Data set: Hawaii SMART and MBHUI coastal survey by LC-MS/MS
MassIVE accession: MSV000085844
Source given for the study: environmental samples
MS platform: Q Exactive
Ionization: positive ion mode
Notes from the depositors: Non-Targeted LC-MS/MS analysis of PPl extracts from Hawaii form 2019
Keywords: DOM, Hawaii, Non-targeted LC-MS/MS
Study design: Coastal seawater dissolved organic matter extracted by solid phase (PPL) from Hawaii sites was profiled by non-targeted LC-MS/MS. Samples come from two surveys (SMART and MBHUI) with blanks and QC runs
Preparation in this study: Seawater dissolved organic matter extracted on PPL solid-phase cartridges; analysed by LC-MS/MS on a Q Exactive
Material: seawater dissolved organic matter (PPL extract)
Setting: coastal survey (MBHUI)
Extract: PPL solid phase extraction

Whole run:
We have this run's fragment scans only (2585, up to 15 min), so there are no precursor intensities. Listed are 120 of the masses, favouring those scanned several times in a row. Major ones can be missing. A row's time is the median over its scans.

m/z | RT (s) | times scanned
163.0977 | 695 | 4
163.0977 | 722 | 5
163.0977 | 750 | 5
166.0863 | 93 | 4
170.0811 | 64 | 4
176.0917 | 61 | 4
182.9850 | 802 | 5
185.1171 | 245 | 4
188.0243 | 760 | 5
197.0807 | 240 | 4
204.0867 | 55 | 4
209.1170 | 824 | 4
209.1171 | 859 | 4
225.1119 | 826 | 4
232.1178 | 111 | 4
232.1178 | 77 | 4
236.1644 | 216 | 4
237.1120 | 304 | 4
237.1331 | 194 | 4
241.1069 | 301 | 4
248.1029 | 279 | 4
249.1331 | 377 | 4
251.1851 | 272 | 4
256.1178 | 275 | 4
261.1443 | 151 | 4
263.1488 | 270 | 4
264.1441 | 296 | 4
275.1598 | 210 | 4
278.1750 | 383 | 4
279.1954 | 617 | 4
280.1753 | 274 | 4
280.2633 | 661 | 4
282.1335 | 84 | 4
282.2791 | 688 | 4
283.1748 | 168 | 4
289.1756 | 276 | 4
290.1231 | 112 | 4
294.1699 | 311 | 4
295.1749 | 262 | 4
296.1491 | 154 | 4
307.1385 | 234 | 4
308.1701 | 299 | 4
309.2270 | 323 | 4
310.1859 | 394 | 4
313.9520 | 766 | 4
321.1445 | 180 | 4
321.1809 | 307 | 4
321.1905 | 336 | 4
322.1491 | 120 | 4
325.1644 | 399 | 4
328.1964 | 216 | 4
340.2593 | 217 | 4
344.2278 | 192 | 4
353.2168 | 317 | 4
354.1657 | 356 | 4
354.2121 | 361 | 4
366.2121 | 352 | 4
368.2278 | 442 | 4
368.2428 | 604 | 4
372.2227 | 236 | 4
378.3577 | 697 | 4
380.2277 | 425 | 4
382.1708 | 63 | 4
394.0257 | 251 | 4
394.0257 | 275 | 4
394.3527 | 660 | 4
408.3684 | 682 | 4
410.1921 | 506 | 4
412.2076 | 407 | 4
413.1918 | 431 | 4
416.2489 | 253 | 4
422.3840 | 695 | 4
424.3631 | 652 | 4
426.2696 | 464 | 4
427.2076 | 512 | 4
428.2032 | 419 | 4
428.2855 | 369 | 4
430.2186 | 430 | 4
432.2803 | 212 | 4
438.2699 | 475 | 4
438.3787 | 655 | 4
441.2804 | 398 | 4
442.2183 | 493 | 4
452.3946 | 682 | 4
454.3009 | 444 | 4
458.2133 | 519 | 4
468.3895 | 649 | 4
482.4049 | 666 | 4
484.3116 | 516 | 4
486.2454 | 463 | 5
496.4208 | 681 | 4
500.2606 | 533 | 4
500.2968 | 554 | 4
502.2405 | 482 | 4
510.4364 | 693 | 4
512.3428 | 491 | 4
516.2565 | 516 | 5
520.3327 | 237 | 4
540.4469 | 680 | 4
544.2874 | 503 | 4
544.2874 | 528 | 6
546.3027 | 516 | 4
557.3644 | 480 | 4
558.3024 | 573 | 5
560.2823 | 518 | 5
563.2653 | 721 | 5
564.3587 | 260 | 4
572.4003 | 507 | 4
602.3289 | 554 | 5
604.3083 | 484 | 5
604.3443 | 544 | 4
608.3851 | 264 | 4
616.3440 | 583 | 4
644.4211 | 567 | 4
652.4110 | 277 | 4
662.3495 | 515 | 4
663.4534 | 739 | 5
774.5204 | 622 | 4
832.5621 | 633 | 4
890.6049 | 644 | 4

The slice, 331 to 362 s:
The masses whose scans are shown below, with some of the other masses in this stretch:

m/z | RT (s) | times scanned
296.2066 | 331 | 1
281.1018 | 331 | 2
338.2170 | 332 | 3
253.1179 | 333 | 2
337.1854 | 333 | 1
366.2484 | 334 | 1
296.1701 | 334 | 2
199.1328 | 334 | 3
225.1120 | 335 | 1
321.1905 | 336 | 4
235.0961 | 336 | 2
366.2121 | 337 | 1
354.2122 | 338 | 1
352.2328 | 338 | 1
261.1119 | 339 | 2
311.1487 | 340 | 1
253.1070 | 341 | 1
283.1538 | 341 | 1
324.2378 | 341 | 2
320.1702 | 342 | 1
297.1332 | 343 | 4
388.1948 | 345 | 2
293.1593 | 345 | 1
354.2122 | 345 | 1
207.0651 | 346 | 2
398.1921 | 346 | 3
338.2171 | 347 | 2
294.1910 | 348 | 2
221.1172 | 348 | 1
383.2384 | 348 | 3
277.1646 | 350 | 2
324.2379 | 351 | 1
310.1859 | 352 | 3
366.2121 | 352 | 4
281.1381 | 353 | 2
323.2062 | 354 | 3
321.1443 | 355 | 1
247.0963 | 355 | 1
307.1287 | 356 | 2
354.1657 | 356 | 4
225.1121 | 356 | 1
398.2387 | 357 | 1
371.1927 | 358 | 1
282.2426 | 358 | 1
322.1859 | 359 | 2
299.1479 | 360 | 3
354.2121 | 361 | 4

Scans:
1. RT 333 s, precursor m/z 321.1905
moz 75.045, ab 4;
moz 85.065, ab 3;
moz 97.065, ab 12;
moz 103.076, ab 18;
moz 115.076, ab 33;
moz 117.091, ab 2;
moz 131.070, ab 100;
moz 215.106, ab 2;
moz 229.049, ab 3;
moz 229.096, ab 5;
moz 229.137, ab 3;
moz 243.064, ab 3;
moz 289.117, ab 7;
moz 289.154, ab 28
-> Composition C15H29O7+; not identified further. Another ion of the same compound would help confirm this.
Peak formulas, by exact mass:
  131.070 C6H11O3+
  115.076 C6H11O2+
  103.076 C5H11O2+
  97.065 C6H9O+

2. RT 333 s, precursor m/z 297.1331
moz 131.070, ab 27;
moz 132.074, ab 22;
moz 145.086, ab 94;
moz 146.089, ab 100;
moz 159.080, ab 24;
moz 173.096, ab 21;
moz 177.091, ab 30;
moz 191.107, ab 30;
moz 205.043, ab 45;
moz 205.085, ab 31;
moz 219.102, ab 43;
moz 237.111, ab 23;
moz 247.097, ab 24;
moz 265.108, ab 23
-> Ion C15H21O6+, likely [M+H]+ of C15H20O6; structure open.
Peak formulas, by exact mass:
  265.108 C14H17O5+ (CH4O lost)
  247.097 C14H15O4+
  219.102 C13H15O3+ (C2H6O3 lost)
  191.107 C12H15O2+
  177.091 C11H13O2+
  173.096 C12H13O+
  159.080 C11H11O+
  145.086 C7H13O3+
  131.070 C6H11O3+

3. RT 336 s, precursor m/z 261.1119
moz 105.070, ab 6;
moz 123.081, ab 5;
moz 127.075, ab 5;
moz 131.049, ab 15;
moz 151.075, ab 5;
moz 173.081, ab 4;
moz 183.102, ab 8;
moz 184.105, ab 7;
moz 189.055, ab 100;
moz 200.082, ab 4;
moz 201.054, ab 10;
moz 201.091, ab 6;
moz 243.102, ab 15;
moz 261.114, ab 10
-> Composition C15H17O4+; not identified further. Likely class: Coumarins and derivatives.
Peak formulas, by exact mass:
  261.114 C15H17O4+ precursor
  243.102 C15H15O3+ (H2O lost)
  201.091 C13H13O2+ (C2H4O2 lost)
  201.054 C12H9O3+ (C3H8O lost)
  189.055 C11H9O3+ (C4H8O lost)
  173.081 C8H13O4+ (C7H4 lost)
  151.075 C9H11O2+
  131.049 C9H7O+
  127.075 C7H11O2+
  123.081 C8H11O+
  105.070 C8H9+

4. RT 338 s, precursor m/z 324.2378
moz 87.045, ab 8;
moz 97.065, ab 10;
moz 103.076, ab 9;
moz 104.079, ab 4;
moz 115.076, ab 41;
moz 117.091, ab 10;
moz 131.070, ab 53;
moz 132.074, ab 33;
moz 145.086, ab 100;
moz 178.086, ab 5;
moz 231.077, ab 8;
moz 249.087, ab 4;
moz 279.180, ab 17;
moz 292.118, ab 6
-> Ion C15H34NO6+, likely [M+NH4]+ of C15H30O6; structure open.
Peak formulas, by exact mass:
  279.180 C13H27O6+ (C2H7N lost)
  145.086 C7H13O3+
  131.070 C6H11O3+
  117.091 C6H13O2+
  115.076 C6H11O2+
  103.076 C5H11O2+
  97.065 C6H9O+
  87.045 C4H7O2+

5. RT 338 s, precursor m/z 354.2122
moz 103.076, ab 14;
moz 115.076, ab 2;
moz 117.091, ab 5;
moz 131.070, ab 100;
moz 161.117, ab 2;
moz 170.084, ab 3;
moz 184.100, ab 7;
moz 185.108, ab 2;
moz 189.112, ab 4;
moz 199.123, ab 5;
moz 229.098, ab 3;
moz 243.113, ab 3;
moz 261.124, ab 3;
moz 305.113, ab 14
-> Ion C15H32NO8+, likely [M+NH4]+ of C15H28O8; structure open.
Peak formulas, by exact mass:
  131.070 C6H11O3+
  117.091 C6H13O2+
  103.076 C5H11O2+

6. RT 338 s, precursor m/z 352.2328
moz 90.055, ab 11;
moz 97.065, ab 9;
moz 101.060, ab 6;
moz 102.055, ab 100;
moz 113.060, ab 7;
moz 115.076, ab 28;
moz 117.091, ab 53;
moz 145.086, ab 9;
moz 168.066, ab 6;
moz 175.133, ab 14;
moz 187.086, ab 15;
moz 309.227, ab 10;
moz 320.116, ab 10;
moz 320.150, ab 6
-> Ion C16H34NO7+, likely [M+H]+ of C16H33NO7; structure open.
Peak formulas, by exact mass:
  175.133 C9H19O3+
  168.066 C8H10NO3+
  145.086 C7H13O3+
  117.091 C6H13O2+
  115.076 C6H11O2+
  113.060 C6H9O2+
  102.055 C4H8NO2+
  101.060 C5H9O2+
  97.065 C6H9O+
  90.055 C3H8NO2+

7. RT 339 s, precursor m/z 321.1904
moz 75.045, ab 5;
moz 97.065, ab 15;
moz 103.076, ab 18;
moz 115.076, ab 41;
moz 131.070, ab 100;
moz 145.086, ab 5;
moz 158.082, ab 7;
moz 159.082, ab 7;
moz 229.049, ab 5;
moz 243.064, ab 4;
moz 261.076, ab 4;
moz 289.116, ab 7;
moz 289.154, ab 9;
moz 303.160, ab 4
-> Composition C15H29O7+; not identified further. Another ion of the same compound would help confirm this.
Peak formulas, by exact mass:
  145.086 C7H13O3+
  131.070 C6H11O3+
  115.076 C6H11O2+
  103.076 C5H11O2+
  97.065 C6H9O+
  75.045 C3H7O2+

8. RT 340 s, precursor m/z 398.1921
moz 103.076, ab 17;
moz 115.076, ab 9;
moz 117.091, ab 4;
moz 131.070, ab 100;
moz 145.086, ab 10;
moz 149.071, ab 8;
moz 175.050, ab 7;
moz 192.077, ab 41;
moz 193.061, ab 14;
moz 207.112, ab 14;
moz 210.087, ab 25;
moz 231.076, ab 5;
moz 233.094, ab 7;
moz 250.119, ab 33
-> Tentative composition C18H28N3O7+.
Peak formulas, by exact mass:
  250.119 C12H16N3O3+
  233.094 C12H13N2O3+
  210.087 C9H12N3O3+
  193.061 C9H9N2O3+
  192.077 C9H10N3O2+
  175.050 C9H7N2O2+
  149.071 C8H9N2O+
  145.086 C7H13O3+
  131.070 C6H11O3+
  117.091 C6H13O2+
  115.076 C6H11O2+
  103.076 C5H11O2+

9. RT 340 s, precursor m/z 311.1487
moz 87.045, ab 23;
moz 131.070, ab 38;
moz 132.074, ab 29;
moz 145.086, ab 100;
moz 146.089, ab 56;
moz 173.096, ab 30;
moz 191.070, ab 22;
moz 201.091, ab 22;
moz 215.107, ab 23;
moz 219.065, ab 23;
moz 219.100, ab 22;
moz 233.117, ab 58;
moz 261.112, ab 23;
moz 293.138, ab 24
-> Composition C16H23O6+; not identified further.
Peak formulas, by exact mass:
  261.112 C15H17O4+
  233.117 C14H17O3+ (C2H6O3 lost)
  215.107 C14H15O2+
  201.091 C13H13O2+
  173.096 C12H13O+
  145.086 C7H13O3+
  131.070 C6H11O3+
  87.045 C4H7O2+

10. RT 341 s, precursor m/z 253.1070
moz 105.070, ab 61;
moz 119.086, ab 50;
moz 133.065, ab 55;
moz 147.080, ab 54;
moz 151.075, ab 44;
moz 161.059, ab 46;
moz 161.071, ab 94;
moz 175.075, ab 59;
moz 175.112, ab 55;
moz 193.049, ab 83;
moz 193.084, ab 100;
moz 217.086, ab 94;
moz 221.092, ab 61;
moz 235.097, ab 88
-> Ion C13H17O5+, likely [M+H]+ of C13H16O5; structure open.
Peak formulas, by exact mass:
  235.097 C13H15O4+ (H2O lost)
  217.086 C13H13O3+ (2 H2O lost)
  193.049 C10H9O4+ (C3H8O lost)
  175.112 C12H15O+ (CH2O4 lost)
  175.075 C11H11O2+ (C2H6O3 lost)
  161.059 C10H9O2+ (C3H8O3 lost)
  151.075 C9H11O2+
  147.080 C10H11O+
  133.065 C9H9O+
  119.086 C9H11+
  105.070 C8H9+

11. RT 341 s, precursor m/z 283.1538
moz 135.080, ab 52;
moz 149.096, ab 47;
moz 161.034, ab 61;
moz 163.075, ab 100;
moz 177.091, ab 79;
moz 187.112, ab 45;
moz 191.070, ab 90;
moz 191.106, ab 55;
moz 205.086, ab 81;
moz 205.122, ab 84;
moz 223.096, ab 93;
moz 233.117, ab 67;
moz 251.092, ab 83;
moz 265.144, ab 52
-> Ion C15H23O5+, likely [M+H]+ of C15H22O5; structure open.
Peak formulas, by exact mass:
  265.144 C15H21O4+ (H2O lost)
  233.117 C14H17O3+
  205.122 C13H17O2+ (C2H6O3 lost)
  205.086 C12H13O3+
  191.106 C12H15O2+ (C3H8O3 lost)
  187.112 C13H15O+
  177.091 C11H13O2+
  163.075 C10H11O2+
  149.096 C10H13O+
  135.080 C9H11O+

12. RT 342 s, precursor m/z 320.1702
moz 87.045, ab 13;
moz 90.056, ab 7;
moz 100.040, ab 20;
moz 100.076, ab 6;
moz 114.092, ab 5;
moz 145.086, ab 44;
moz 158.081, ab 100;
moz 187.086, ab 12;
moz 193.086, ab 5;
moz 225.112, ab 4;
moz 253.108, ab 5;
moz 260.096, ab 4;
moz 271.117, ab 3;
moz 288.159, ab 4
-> Tentative composition C14H26NO7+.
Peak formulas, by exact mass:
  253.108 C13H17O5+
  193.086 C11H13O3+
  158.081 C7H12NO3+
  145.086 C7H13O3+
  114.092 C6H12NO+
  100.076 C5H10NO+
  100.040 C4H6NO2+
  90.056 C3H8NO2+
  87.045 C4H7O2+

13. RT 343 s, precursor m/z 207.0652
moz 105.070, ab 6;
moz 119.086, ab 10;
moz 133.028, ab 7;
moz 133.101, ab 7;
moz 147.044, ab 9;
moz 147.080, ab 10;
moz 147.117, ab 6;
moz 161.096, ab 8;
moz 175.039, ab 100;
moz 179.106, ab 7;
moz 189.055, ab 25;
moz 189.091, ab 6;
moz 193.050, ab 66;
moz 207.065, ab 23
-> Ion C11H11O4+, likely [M+H]+ of C11H10O4; structure open.
Peak formulas, by exact mass:
  207.065 C11H11O4+ precursor
  193.050 C10H9O4+ (CH2 lost)
  189.055 C11H9O3+ (H2O lost)
  175.039 C10H7O3+ (CH4O lost)
  147.044 C9H7O2+ (C2H4O2 lost)
  133.028 C8H5O2+ (C3H6O2 lost)
  119.086 C9H11+ (C2O4 lost)
  105.070 C8H9+
Structure candidates for C11H10O4 [M+H]+, most likely first:
  methyl 2-(3-oxo-1H-2-benzofuran-1-yl)acetate, COC(=O)CC1OC(=O)c2ccccc21: 0.12
  not listed: 0.88

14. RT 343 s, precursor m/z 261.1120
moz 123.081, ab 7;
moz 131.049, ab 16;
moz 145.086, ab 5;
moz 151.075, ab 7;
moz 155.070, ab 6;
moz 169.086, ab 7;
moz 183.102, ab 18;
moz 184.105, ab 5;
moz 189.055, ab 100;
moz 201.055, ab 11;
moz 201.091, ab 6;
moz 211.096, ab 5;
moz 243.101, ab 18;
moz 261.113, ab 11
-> Composition C15H17O4+; not identified further. Likely class: Coumarins and derivatives.
Peak formulas, by exact mass:
  261.113 C15H17O4+ precursor
  211.096 C11H15O4+ (C4H2 lost)
  201.091 C13H13O2+ (C2H4O2 lost)
  201.055 C12H9O3+ (C3H8O lost)
  189.055 C11H9O3+ (C4H8O lost)
  169.086 C9H13O3+ (C6H4O lost)
  155.070 C8H11O3+
  151.075 C9H11O2+
  145.086 C7H13O3+
  131.049 C9H7O+
  123.081 C8H11O+
Structure candidates for C15H16O4 [M+H]+, most likely first:
  Isomeranzin, COc1ccc2ccc(=O)oc2c1CC(=O)C(C)C: 0.11
  Micromarin F, COc1ccc2ccc(=O)oc2c1CC=C(C)CO: 0.05
  not listed: 0.84

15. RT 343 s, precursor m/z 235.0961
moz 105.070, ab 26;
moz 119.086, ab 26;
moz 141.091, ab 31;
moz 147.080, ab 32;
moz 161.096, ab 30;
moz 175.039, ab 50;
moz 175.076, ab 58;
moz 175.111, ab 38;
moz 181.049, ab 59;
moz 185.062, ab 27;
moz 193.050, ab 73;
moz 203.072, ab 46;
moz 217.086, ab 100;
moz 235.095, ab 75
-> Comes out with scan 10, and the two masses fit one molecule, C13H16O5, as [M+H]+ there and [M+H-H2O]+ here. Without that clue: Precursor loses H2O to 217.086, C3H6 to 193.050, C2H4O2 to 175.076, C2H2O3 to 161.096. Fragments with one fitting formula: 141.091 C8H13O2+, 119.086 C9H11+, 105.070 C8H9+. No formula scored well. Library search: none.

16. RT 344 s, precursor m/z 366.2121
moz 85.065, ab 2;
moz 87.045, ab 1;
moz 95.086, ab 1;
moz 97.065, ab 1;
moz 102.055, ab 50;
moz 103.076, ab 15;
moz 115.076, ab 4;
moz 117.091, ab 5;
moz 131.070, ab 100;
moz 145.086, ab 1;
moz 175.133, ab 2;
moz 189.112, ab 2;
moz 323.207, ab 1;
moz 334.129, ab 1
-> Tentative composition C16H32NO8+.
Peak formulas, by exact mass:
  131.070 C6H11O3+
  117.091 C6H13O2+
  103.076 C5H11O2+
  102.055 C4H8NO2+

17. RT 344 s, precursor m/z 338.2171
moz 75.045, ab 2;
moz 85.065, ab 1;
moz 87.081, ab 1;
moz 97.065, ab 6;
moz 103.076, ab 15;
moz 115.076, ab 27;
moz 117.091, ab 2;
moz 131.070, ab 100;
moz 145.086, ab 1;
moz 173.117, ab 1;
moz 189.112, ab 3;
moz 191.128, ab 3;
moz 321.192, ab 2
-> Ion C15H32NO7+, likely [M+NH4]+ of C15H28O7; structure open.
Peak formulas, by exact mass:
  131.070 C6H11O3+
  115.076 C6H11O2+
  103.076 C5H11O2+
  97.065 C6H9O+

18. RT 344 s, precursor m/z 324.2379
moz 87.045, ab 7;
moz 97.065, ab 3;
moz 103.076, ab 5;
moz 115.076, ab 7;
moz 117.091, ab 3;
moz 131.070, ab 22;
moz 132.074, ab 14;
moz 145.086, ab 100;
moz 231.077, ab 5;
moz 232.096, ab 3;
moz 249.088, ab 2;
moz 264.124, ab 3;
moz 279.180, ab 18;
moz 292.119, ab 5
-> Ion C15H34NO6+, likely [M+NH4]+ of C15H30O6; structure open.
Peak formulas, by exact mass:
  279.180 C13H27O6+ (C2H7N lost)
  145.086 C7H13O3+
  131.070 C6H11O3+
  115.076 C6H11O2+
  103.076 C5H11O2+
  87.045 C4H7O2+

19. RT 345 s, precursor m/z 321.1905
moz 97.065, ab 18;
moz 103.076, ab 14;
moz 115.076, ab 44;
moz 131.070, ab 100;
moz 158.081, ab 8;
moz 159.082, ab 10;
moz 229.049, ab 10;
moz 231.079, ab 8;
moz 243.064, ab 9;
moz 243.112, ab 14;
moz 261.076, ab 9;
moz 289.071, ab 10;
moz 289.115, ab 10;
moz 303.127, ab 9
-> Composition C15H29O7+; not identified further. Another ion of the same compound would help confirm this.
Peak formulas, by exact mass:
  131.070 C6H11O3+
  115.076 C6H11O2+
  103.076 C5H11O2+
  97.065 C6H9O+

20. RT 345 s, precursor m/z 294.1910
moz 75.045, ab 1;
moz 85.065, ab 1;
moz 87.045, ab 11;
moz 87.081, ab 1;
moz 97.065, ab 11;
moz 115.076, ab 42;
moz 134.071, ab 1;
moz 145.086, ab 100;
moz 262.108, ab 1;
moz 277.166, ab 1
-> Ion C13H28NO6+, likely [M+NH4]+ of C13H24O6; structure open.
Peak formulas, by exact mass:
  145.086 C7H13O3+
  115.076 C6H11O2+
  97.065 C6H9O+
  87.045 C4H7O2+

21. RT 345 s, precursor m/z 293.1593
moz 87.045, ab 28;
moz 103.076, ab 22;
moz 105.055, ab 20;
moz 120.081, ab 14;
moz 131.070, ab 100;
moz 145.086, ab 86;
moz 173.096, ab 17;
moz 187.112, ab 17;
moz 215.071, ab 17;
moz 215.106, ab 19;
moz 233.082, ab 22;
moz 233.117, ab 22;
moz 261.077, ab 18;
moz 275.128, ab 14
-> Fragments with one fitting formula: 145.086 C7H13O3+, 131.070 C6H11O3+, 120.081 C8H10N+, 105.055 C4H9O3+, 103.076 C5H11O2+, 87.045 C4H7O2+. Tentative formulas, best first: C13H25O7+ 0.38. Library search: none.

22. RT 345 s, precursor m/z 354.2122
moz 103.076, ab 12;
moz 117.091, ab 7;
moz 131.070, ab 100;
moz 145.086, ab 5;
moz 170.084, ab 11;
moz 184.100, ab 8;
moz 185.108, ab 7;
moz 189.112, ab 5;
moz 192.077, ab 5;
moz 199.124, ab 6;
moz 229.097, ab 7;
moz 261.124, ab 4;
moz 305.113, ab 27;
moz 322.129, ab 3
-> Ion C15H32NO8+, likely [M+NH4]+ of C15H28O8; structure open.
Peak formulas, by exact mass:
  189.112 C9H17O4+
  145.086 C7H13O3+
  131.070 C6H11O3+
  117.091 C6H13O2+
  103.076 C5H11O2+

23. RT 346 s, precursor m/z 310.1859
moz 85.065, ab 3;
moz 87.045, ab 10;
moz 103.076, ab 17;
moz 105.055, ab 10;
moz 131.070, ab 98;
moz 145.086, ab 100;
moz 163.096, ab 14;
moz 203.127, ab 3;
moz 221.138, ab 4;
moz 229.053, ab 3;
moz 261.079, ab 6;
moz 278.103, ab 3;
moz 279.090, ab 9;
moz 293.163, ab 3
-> Ion C13H28NO7+, likely [M+NH4]+ of C13H24O7; structure open.
Peak formulas, by exact mass:
  221.138 C10H21O5+ (C3H7NO2 lost)
  163.096 C7H15O4+
  145.086 C7H13O3+
  131.070 C6H11O3+
  105.055 C4H9O3+
  103.076 C5H11O2+
  87.045 C4H7O2+

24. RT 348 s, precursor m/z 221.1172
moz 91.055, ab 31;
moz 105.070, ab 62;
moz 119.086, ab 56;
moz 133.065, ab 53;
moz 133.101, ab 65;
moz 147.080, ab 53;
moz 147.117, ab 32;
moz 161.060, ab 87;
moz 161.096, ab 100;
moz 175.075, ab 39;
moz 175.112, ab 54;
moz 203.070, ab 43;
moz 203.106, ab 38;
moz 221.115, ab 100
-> Precursor loses H2O to 203.106, CH2O2 to 175.112, C2H6O to 175.075, C2H4O2 to 161.096. Fragments with one fitting formula: 147.080 C10H11O+, 133.101 C10H13+, 133.065 C9H9O+, 119.086 C9H11+, 105.070 C8H9+, 91.055 C7H7+. No formula scored well. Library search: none.

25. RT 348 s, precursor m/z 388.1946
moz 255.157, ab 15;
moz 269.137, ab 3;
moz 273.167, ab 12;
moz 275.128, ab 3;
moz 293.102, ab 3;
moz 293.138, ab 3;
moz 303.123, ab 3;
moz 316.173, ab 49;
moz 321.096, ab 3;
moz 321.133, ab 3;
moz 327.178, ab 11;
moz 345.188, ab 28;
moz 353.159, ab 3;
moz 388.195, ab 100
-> Tentative composition C16H31NNaO8+.
Peak formulas, by exact mass:
  388.195 C16H31NNaO8+ precursor
  316.173 C13H27NNaO6+ (C3H4O2 lost)
  273.167 C12H26NaO5+
  269.137 C12H22NaO5+
  255.157 C12H24NaO4+

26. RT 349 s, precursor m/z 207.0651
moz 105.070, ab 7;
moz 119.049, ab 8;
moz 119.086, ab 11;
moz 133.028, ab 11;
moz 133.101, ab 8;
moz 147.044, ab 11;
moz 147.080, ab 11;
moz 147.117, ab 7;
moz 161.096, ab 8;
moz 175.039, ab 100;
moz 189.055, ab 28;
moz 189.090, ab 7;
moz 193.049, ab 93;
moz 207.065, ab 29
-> Ion C11H11O4+, likely [M+H]+ of C11H10O4; structure open.
Peak formulas, by exact mass:
  207.065 C11H11O4+ precursor
  193.049 C10H9O4+ (CH2 lost)
  189.055 C11H9O3+ (H2O lost)
  175.039 C10H7O3+ (CH4O lost)
  147.044 C9H7O2+ (C2H4O2 lost)
  133.028 C8H5O2+ (C3H6O2 lost)
  119.086 C9H11+ (C2O4 lost)
  119.049 C8H7O+ (C3H4O3 lost)
  105.070 C8H9+
Structure candidates for C11H10O4 [M+H]+, most likely first:
  methyl 2-(3-oxo-1H-2-benzofuran-1-yl)acetate, COC(=O)CC1OC(=O)c2ccccc21: 0.12
  not listed: 0.88

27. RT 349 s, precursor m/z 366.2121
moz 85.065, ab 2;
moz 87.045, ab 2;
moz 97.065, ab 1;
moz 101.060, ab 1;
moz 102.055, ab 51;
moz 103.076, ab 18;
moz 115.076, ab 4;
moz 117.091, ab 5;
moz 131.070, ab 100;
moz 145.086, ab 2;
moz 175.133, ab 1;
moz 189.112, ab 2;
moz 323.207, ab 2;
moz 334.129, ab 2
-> Tentative composition C16H32NO8+.
Peak formulas, by exact mass:
  131.070 C6H11O3+
  117.091 C6H13O2+
  103.076 C5H11O2+
  102.055 C4H8NO2+

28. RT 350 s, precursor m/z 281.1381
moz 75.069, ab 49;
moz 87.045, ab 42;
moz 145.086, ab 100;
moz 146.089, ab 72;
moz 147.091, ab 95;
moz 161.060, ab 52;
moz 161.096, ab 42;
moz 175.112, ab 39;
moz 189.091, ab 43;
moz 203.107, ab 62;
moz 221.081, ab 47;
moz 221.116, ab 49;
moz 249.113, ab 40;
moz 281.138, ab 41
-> Ion C15H21O5+, likely [M+H]+ of C15H20O5; structure open.
Peak formulas, by exact mass:
  281.138 C15H21O5+ precursor
  249.113 C14H17O4+ (CH4O lost)
  221.081 C12H13O4+ (C3H8O lost)
  203.107 C13H15O2+ (C2H6O3 lost)
  189.091 C12H13O2+ (C3H8O3 lost)
  175.112 C12H15O+
  161.096 C11H13O+
  161.060 C10H9O2+
  145.086 C7H13O3+
  87.045 C4H7O2+

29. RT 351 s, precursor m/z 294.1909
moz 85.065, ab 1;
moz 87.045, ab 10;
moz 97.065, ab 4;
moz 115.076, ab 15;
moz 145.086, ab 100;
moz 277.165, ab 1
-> Ion C13H28NO6+, likely [M+NH4]+ of C13H24O6; structure open.
Peak formulas, by exact mass:
  145.086 C7H13O3+
  115.076 C6H11O2+
  87.045 C4H7O2+

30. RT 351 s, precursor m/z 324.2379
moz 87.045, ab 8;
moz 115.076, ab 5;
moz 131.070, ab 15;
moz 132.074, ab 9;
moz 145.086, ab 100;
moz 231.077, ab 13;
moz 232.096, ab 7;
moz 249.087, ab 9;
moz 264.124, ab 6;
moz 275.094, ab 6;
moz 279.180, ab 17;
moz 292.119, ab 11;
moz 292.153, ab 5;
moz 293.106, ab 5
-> Ion C15H34NO6+, likely [M+NH4]+ of C15H30O6; structure open.
Peak formulas, by exact mass:
  279.180 C13H27O6+ (C2H7N lost)
  145.086 C7H13O3+
  131.070 C6H11O3+
  115.076 C6H11O2+
  87.045 C4H7O2+

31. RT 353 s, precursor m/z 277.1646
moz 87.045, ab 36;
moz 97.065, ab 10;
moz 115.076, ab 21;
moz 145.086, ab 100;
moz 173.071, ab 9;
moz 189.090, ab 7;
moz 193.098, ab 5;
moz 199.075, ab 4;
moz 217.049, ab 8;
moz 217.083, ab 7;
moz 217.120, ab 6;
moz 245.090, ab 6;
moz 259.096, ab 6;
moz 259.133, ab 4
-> Elutes with scan 20, and together they fit one molecule, C13H24O6, as [M+NH4]+ there and [M+H]+ here. The ion is then C13H25O6+.
Peak formulas, by exact mass:
  145.086 C7H13O3+
  115.076 C6H11O2+
  97.065 C6H9O+
  87.045 C4H7O2+

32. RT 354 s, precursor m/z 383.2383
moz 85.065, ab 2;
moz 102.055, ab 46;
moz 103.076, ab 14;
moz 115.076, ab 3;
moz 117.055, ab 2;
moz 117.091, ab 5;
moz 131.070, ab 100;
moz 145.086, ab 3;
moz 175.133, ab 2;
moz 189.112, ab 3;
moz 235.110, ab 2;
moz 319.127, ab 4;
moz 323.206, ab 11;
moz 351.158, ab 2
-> Tentative composition C16H35N2O8+. Another ion of the same compound would help confirm this.
Peak formulas, by exact mass:
  131.070 C6H11O3+
  117.091 C6H13O2+
  103.076 C5H11O2+
  102.055 C4H8NO2+

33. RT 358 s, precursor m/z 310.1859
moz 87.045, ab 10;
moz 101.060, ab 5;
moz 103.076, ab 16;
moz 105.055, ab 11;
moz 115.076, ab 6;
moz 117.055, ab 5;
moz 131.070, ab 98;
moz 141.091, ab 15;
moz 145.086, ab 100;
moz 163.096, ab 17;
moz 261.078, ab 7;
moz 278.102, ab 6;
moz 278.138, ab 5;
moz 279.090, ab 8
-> Ion C13H28NO7+, likely [M+NH4]+ of C13H24O7; structure open.
Peak formulas, by exact mass:
  163.096 C7H15O4+
  145.086 C7H13O3+
  141.091 C8H13O2+
  131.070 C6H11O3+
  117.055 C5H9O3+
  115.076 C6H11O2+
  105.055 C4H9O3+
  103.076 C5H11O2+
  101.060 C5H9O2+
  87.045 C4H7O2+

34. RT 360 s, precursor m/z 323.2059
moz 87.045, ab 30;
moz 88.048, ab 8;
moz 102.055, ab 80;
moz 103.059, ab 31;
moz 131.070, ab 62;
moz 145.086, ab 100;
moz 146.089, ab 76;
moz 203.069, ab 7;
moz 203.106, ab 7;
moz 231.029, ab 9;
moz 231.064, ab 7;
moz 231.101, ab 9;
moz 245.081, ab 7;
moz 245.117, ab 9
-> Ion C15H31O7+, likely [M+H]+ of C15H30O7; structure open. This scan alone may not settle the call.
Peak formulas, by exact mass:
  145.086 C7H13O3+
  131.070 C6H11O3+
  87.045 C4H7O2+

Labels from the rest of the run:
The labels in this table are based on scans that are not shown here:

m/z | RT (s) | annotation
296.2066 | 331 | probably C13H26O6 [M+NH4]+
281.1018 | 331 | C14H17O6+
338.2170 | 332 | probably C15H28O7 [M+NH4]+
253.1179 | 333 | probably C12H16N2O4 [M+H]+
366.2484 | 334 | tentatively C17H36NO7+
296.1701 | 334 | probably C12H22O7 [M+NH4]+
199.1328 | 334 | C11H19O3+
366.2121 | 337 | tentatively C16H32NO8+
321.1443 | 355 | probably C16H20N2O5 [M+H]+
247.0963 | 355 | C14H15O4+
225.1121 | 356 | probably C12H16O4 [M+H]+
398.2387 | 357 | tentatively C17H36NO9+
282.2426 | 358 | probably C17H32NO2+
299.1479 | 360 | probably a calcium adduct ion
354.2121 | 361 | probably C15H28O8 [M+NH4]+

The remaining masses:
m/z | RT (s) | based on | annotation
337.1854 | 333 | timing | probably [M+H]+ of the molecule that gives 354.2122 (C15H28O8)
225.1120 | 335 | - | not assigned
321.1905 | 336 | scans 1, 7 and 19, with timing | probably [M+H]+ of the molecule that gives 338.2170 (C15H28O7)
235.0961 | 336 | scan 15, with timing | probably [M+H-H2O]+ of the molecule that gives 253.1070 (C13H16O5)
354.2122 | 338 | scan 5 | probably C15H28O8 [M+NH4]+
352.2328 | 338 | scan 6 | probably C16H33NO7 [M+H]+
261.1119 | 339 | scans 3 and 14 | C15H17O4+
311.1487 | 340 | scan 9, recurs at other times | C16H23O6+ (perhaps background, or a peak's tail)
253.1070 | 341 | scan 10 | probably C13H16O5 [M+H]+
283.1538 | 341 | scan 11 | probably C15H22O5 [M+H]+
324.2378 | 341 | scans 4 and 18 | probably C15H30O6 [M+NH4]+
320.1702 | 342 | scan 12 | tentatively C14H26NO7+
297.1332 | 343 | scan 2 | probably C15H20O6 [M+H]+
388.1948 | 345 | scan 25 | tentatively C16H31NNaO8+
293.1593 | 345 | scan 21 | not assigned
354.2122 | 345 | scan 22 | probably C15H28O8 [M+NH4]+
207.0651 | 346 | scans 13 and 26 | probably C11H10O4 [M+H]+
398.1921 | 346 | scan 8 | tentatively C18H28N3O7+
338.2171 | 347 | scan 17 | probably C15H28O7 [M+NH4]+
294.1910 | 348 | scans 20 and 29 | probably C13H24O6 [M+NH4]+
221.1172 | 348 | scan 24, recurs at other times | not assigned (perhaps background, or a peak's tail)
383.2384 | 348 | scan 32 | tentatively C16H35N2O8+
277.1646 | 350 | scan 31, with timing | probably [M+H]+ of the molecule that gives 294.1910 (C13H24O6)
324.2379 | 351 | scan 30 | probably C15H30O6 [M+NH4]+
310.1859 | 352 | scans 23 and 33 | probably C13H24O7 [M+NH4]+
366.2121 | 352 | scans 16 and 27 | tentatively C16H32NO8+
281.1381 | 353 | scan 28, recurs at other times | probably C15H20O5 [M+H]+ (perhaps background, or a peak's tail)
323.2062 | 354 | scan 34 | probably C15H30O7 [M+H]+
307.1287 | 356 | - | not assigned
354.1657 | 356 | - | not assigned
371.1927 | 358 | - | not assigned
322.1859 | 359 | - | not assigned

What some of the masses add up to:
- At 332 s, 2 masses probably come from one molecule, C15H28O7: 338.2170 [M+NH4]+ and 321.1905 [M+H]+.
- At 338 s, 2 masses probably come from one molecule, C15H28O8: 354.2122 [M+NH4]+ and 337.1854 [M+H]+.
- At 341 s, 2 masses probably come from one molecule, C13H16O5: 253.1070 [M+H]+ and 235.0961 [M+H-H2O]+.
- At 348 s, 2 masses probably come from one molecule, C13H24O6: 294.1910 [M+NH4]+ and 277.1646 [M+H]+.